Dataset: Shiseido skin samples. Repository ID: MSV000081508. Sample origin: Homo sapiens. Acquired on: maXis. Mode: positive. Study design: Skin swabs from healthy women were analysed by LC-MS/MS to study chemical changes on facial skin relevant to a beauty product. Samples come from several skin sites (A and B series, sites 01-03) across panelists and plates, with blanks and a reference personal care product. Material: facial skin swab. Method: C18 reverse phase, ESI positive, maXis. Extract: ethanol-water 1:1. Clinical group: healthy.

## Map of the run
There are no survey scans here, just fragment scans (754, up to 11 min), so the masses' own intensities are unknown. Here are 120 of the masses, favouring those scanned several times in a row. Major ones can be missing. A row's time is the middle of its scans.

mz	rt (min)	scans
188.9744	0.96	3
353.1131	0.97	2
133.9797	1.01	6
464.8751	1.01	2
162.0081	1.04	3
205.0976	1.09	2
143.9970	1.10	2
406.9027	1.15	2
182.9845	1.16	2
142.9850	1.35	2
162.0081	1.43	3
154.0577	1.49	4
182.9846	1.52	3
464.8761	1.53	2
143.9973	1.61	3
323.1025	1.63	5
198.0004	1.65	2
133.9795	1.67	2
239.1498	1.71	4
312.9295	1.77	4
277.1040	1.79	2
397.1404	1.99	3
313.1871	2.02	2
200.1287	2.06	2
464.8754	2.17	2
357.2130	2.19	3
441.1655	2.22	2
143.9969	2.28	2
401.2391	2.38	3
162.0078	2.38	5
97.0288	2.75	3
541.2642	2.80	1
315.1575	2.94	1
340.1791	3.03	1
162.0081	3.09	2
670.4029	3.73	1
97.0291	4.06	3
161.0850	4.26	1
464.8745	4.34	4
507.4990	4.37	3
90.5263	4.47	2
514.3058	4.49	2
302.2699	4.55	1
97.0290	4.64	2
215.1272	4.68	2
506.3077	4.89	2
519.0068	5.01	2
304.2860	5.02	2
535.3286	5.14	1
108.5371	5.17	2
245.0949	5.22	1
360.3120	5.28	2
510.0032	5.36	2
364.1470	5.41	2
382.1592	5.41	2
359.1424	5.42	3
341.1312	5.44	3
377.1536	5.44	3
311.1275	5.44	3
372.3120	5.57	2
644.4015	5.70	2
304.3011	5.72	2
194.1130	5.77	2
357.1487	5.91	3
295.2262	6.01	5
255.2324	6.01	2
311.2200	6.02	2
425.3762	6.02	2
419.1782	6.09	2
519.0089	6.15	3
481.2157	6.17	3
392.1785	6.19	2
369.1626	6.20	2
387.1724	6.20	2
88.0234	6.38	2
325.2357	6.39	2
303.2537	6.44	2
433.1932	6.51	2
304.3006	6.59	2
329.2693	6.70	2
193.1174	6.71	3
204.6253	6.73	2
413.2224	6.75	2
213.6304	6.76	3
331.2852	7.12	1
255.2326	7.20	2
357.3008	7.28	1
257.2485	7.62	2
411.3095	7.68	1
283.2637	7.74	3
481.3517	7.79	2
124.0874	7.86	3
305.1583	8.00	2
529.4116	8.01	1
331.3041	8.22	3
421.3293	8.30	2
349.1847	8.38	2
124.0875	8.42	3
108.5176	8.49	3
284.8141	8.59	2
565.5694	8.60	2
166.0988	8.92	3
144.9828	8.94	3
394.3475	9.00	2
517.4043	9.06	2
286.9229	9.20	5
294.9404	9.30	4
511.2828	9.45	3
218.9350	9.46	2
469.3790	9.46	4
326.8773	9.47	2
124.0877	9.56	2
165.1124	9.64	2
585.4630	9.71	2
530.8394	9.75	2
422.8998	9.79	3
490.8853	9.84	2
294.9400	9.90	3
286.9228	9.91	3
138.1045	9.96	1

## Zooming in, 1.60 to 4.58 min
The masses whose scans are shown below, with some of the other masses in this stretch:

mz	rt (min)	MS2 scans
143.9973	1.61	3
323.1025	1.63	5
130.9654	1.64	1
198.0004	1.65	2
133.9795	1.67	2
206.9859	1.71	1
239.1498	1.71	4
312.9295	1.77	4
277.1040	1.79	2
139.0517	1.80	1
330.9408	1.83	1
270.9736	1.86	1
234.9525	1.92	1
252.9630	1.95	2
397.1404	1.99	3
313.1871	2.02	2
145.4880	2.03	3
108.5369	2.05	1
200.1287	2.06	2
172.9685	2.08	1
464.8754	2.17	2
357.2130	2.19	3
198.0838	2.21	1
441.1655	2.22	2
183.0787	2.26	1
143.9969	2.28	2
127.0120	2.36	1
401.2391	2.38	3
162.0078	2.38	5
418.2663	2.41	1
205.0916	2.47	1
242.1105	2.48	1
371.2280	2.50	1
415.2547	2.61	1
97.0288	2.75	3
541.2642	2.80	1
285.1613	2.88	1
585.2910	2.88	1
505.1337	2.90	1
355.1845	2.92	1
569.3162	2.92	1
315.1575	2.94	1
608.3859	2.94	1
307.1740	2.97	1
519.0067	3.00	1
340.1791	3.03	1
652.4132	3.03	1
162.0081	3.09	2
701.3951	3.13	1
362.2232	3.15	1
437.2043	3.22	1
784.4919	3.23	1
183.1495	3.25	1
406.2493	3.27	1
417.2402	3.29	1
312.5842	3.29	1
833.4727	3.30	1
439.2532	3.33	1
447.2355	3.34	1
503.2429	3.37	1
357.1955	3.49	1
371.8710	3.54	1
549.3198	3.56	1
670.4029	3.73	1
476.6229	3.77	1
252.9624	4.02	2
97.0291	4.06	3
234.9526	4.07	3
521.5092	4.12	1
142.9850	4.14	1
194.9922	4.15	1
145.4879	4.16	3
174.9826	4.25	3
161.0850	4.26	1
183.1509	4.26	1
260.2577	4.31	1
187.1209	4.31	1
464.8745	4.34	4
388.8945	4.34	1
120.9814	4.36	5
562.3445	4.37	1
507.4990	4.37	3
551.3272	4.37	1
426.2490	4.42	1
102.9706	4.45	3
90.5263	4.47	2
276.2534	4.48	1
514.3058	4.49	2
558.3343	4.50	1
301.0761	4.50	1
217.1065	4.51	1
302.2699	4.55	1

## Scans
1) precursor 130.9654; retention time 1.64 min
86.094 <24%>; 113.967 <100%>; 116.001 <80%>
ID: Reads as inorganic or metal-containing ion. This scan alone may not settle the call. (p = 0.77)

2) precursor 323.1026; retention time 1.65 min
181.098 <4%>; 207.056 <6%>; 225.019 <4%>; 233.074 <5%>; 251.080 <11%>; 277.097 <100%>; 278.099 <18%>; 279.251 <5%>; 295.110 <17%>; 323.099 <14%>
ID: Best ion formula, uncertain: C18H15N2O4+. This scan alone may not settle the call. (p = 0.69).
Assigned peaks: 295.110 C17H15N2O3+ (loss of CO); 277.097 C17H13N2O2+ (loss of CH2O2); 251.080 C15H11N2O2+ (loss of C3H4O2); 233.074 C15H9N2O+ (loss of C3H6O3); 207.056 C13H7N2O+ (loss of C5H8O3)
Structure candidates for C18H14N2O4 [M+H]+, most likely first: CC(C(=O)O)N1C(=O)c2ccccc2N2C(=O)c3ccccc3C21 (in silico): 0.12; other: 0.88

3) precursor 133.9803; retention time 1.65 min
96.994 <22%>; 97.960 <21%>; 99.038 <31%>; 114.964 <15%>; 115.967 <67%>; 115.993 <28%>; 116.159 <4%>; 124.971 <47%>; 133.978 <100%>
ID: Reads as inorganic or metal-containing ion. (p = 0.80)

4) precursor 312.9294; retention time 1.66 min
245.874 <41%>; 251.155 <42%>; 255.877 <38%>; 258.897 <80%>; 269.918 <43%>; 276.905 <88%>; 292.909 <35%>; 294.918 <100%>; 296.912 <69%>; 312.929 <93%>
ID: Reads as inorganic or metal-containing ion. This scan alone may not settle the call. (p = 0.73)

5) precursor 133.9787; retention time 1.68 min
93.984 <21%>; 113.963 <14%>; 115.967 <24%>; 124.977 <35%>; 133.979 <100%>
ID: Reads as inorganic or metal-containing ion. This scan alone may not settle the call. (p = 0.71)

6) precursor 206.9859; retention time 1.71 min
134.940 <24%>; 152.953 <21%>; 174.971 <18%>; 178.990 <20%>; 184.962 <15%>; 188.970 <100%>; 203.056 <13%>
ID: Reads as inorganic or metal-containing ion. This scan alone may not settle the call. (p = 0.76)

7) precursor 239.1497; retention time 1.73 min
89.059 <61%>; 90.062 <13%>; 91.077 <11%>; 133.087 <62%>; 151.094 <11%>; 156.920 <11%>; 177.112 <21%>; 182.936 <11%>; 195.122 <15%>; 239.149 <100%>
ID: Likely pentaethylene glycol, OCCOCCOCCOCCOCCO (C10H22O6, [M+H]+). (p = 0.83). Class: Organooxygen compounds. This scan alone may not settle the call.
Assigned peaks: 239.149 C10H23O6+ precursor; 195.122 C8H19O5+ (loss of C2H4O); 177.112 C8H17O4+ (*CCOCCOCCOCCO); 133.087 C6H13O3+ (*CCOCCOCCO); 91.077 C4H11O2+ (*CCOCCO); 89.059 C4H9O2+ (*CCOCCO)
Structure candidates for C10H22O6 [M+H]+, most likely first: pentaethylene glycol, OCCOCCOCCOCCOCCO: 0.83; other: 0.17

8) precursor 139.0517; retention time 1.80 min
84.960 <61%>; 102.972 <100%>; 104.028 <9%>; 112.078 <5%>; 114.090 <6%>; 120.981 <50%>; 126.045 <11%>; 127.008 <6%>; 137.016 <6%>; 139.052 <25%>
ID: Reads as inorganic or metal-containing ion. (p = 0.80)

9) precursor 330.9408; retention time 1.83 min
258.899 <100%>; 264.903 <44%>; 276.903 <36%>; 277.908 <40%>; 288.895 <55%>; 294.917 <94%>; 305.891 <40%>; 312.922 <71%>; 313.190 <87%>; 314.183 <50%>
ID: Mass differences fit 2 H2O to 294.917, C3H6 to 288.895.

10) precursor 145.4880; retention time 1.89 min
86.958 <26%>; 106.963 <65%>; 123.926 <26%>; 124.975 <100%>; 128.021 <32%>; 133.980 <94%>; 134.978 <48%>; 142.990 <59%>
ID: Reads as inorganic or metal-containing ion. (p = 0.80)

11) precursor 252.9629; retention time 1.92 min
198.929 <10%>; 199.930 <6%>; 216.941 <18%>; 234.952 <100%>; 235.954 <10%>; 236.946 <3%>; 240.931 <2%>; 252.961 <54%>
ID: Reads as inorganic or metal-containing ion. (p = 0.80)

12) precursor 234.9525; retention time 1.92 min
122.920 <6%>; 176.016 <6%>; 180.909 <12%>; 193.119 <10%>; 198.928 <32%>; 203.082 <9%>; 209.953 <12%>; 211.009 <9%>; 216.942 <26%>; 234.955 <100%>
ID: Reads as inorganic or metal-containing ion. This scan alone may not settle the call. (p = 0.78)

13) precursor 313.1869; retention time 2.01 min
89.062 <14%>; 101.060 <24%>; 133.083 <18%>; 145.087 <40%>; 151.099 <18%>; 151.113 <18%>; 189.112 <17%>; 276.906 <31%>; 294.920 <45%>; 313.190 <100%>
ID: Composition C13H29O8+; not identified further. This scan alone may not settle the call.

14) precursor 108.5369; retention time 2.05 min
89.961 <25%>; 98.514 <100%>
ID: Reads as inorganic or metal-containing ion. This scan alone may not settle the call. (p = 0.78)

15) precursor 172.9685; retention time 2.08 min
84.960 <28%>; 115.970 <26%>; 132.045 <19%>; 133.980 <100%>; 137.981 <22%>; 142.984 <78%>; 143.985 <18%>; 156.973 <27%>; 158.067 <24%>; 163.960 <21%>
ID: Reads as inorganic or metal-containing ion. This scan alone may not settle the call. (p = 0.78)

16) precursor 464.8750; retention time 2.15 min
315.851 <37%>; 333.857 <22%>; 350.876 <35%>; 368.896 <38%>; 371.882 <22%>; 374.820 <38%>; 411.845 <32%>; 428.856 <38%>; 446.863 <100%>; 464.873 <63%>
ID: Mass differences fit H2O to 446.863, 2 H2O to 428.856.

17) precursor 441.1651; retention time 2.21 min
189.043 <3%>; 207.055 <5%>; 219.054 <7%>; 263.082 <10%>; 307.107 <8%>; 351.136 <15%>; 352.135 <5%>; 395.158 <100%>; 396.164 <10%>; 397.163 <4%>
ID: Mass differences fit CH2O2 to 395.158. Candidate ion formulas, none certain: C23H25N2O7+, score 0.58. If right, neutral C23H24N2O7, [M+H]+. Under C23H25N2O7+: fragments: 395.158 C22H23N2O5+, 352.135 C17H22NO7+, 351.136 C20H19N2O4+, 307.107 C18H15N2O3+, 263.082 C16H11N2O2+, 207.055 C13H7N2O+.

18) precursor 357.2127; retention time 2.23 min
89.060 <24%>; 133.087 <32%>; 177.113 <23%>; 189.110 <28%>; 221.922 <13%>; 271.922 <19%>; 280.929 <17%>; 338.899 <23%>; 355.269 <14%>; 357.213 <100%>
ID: Best ion formula, uncertain: C15H33O9+. This scan alone may not settle the call.

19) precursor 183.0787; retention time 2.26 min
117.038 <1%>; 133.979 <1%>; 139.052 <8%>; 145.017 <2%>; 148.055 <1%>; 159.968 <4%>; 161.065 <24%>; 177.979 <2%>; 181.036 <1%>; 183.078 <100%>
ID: Reads as inorganic or metal-containing ion. This scan alone may not settle the call. (p = 0.76)

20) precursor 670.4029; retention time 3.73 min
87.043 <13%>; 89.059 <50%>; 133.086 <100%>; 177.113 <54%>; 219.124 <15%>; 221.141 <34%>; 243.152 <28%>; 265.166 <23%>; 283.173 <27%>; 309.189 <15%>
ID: Best ion formula, uncertain: C31H60NO14+. This scan alone may not settle the call. (p = 0.78).
Assigned peaks: 283.173 C12H27O7+; 265.166 C12H25O6+; 219.124 C10H19O5+; 177.113 C8H17O4+; 133.086 C6H13O3+; 89.059 C4H9O2+; 87.043 C4H7O2+

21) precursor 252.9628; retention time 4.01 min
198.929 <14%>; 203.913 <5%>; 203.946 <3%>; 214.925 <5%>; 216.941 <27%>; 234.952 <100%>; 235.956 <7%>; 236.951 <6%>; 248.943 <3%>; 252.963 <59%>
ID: Reads as inorganic or metal-containing ion. (p = 0.80)

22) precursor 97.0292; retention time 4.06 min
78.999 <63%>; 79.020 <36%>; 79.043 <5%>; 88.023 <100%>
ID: Best ion formula, uncertain: C5H5O2+. This scan alone may not settle the call. Some main peaks are unassigned, so the spectrum may be mixed.

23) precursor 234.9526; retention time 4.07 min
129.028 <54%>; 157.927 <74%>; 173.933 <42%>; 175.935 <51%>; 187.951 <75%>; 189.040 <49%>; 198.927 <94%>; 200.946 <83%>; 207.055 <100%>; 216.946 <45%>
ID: Reads as inorganic or metal-containing ion. This scan alone may not settle the call. (p = 0.74)

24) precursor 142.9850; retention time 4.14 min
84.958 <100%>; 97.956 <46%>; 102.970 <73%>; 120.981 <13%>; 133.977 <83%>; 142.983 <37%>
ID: Reads as inorganic or metal-containing ion. (p = 0.80)

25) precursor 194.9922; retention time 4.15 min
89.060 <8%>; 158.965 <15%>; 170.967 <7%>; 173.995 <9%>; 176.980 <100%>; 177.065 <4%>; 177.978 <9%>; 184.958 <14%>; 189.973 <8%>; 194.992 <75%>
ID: Composition C6H4NaO6+; not identified further. This scan alone may not settle the call. (p = 0.95).
Structure candidates for C6H4O6 [M+Na]+, most likely first: Tetrahydroxyquinone, O=C1C(O)=C(O)C(=O)C(O)=C1O: 0.13; 3,5-dihydroxy-4-oxo-4H-pyran-2-carboxylic acid, O=C(O)c1occ(O)c(=O)c1O: 0.08; other: 0.79

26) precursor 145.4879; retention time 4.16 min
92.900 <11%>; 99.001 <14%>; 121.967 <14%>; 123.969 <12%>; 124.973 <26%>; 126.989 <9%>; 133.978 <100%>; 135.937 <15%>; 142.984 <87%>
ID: Reads as inorganic or metal-containing ion. (p = 0.80)

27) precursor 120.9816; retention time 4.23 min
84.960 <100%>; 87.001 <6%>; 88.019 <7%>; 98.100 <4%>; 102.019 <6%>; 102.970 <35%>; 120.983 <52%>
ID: Reads as inorganic or metal-containing ion. (p = 0.80)

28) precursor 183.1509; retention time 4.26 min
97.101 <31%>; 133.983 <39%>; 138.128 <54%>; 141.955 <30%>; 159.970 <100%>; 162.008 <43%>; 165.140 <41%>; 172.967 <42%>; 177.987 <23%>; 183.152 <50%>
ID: Mass differences fit H2O to 165.140, CH3NO to 138.128.

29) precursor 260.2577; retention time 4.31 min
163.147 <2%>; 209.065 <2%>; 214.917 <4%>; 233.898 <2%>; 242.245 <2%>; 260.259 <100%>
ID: Composition C15H34NO2+; not identified further. This scan alone may not settle the call.

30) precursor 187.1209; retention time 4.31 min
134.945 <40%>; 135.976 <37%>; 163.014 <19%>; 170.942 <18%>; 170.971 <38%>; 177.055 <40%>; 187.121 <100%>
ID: Composition C10H16N2Na+; not identified further. Another ion of the same compound would help confirm this. Some main peaks are unassigned, so the spectrum may be mixed.

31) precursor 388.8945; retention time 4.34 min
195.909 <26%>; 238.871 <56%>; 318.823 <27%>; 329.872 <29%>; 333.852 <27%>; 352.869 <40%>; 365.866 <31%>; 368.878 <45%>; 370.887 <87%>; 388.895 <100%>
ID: Mass differences fit H2O to 370.887.

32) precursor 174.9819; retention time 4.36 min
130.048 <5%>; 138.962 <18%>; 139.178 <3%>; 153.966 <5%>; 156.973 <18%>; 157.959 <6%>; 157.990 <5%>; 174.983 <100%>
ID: Reads as inorganic or metal-containing ion. (p = 0.80)

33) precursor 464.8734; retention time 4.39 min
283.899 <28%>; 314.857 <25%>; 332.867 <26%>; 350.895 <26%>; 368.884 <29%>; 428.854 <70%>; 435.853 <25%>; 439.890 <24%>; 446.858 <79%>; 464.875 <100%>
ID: Mass differences fit 2 H2O to 428.854.

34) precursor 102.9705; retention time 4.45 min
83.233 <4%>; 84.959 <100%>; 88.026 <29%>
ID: Reads as inorganic or metal-containing ion. This scan alone may not settle the call. (p = 0.78)

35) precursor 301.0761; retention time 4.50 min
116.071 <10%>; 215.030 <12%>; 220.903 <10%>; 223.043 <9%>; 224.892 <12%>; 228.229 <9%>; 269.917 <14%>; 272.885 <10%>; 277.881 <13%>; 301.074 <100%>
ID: Best ion formula, uncertain: C18H15NaOP+. Another ion of the same compound would help confirm this.

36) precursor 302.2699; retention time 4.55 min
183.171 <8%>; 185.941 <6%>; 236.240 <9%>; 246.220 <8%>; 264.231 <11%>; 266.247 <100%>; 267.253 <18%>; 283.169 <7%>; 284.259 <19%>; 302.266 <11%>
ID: A weak lead: SPB 17:1;O3, C17H35NO3, [M+H]+. (p = 0.64).
Assigned peaks: 302.266 C17H36NO3+ precursor; 284.259 C17H34NO2+ (loss of H2O); 266.247 C17H32NO+ (loss of 2 H2O); 236.240 C16H30N+

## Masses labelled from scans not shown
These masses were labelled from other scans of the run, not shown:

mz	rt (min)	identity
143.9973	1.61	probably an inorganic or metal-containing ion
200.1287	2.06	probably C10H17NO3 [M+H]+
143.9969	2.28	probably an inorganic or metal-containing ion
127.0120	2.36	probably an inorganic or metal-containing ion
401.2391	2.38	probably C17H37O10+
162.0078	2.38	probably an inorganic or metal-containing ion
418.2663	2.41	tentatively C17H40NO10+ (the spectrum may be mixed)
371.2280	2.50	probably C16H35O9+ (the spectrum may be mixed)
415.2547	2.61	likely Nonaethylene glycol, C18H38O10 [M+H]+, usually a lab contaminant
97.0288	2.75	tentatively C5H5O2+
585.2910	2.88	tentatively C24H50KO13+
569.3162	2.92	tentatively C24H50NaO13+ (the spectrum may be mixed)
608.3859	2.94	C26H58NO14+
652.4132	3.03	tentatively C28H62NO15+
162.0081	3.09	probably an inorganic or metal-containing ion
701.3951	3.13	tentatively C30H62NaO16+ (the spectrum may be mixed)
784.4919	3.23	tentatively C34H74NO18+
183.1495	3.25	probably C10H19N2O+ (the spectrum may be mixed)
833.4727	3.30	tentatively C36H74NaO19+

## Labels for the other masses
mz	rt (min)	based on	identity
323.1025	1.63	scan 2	tentatively C18H15N2O4+
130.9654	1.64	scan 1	probably an inorganic or metal-containing ion
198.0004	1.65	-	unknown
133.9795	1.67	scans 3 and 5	probably an inorganic or metal-containing ion
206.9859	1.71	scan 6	probably an inorganic or metal-containing ion
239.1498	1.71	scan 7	likely pentaethylene glycol, C10H22O6 [M+H]+, usually a lab contaminant
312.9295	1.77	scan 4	probably an inorganic or metal-containing ion
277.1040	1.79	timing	probably [M+K]+ of the molecule that gives 239.1498 (likely pentaethylene glycol), usually a lab contaminant
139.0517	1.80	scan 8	probably an inorganic or metal-containing ion
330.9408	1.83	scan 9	unknown
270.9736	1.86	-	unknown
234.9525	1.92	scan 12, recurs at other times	probably an inorganic or metal-containing ion (perhaps background, or a peak's tail)
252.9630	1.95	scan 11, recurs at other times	probably an inorganic or metal-containing ion (perhaps background, or a peak's tail)
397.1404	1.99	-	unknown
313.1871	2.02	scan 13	probably C13H29O8+
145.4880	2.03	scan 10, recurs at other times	probably an inorganic or metal-containing ion (perhaps background, or a peak's tail)
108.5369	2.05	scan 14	probably an inorganic or metal-containing ion
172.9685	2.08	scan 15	probably an inorganic or metal-containing ion
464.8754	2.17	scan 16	unknown
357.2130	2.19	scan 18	tentatively C15H33O9+
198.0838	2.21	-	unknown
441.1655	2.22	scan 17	unknown
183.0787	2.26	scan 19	probably an inorganic or metal-containing ion
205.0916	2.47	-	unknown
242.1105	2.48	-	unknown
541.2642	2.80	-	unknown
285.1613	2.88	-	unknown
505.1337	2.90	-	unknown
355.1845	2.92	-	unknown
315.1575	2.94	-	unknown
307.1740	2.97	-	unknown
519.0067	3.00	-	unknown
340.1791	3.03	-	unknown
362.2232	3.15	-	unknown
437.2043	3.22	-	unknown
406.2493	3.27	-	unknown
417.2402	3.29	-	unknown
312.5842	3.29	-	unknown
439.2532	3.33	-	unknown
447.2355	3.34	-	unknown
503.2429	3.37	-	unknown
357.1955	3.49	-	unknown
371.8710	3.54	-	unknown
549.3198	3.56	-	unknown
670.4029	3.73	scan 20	tentatively C31H60NO14+
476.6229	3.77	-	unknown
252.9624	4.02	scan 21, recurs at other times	probably an inorganic or metal-containing ion (perhaps background, or a peak's tail)
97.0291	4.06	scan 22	tentatively C5H5O2+ (the spectrum may be mixed)
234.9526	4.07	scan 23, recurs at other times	probably an inorganic or metal-containing ion (perhaps background, or a peak's tail)
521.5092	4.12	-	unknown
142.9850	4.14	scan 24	probably an inorganic or metal-containing ion
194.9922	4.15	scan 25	probably C6H4NaO6+
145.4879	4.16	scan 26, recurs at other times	probably an inorganic or metal-containing ion (perhaps background, or a peak's tail)
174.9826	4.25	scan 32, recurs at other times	probably an inorganic or metal-containing ion (perhaps background, or a peak's tail)
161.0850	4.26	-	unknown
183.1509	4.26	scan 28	unknown
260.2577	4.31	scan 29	probably C15H34NO2+
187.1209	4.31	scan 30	probably C10H16N2Na+ (the spectrum may be mixed)
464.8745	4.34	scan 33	unknown
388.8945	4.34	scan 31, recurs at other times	unknown (perhaps background, or a peak's tail)
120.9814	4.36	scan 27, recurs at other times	probably an inorganic or metal-containing ion (perhaps background, or a peak's tail)
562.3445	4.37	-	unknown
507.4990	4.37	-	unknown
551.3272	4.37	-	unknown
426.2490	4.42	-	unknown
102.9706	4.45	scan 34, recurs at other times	probably an inorganic or metal-containing ion (perhaps background, or a peak's tail)
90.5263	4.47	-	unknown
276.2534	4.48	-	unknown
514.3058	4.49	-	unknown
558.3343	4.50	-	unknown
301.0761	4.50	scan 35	tentatively C18H15NaOP+
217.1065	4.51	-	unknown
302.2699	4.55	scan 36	tentatively SPB 17:1;O3, C17H35NO3 [M+H]+

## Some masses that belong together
- At 1.71 min, 2 masses probably come from one molecule, likely pentaethylene glycol (C10H22O6), usually a lab contaminant: 239.1498 [M+H]+ and 277.1040 [M+K]+.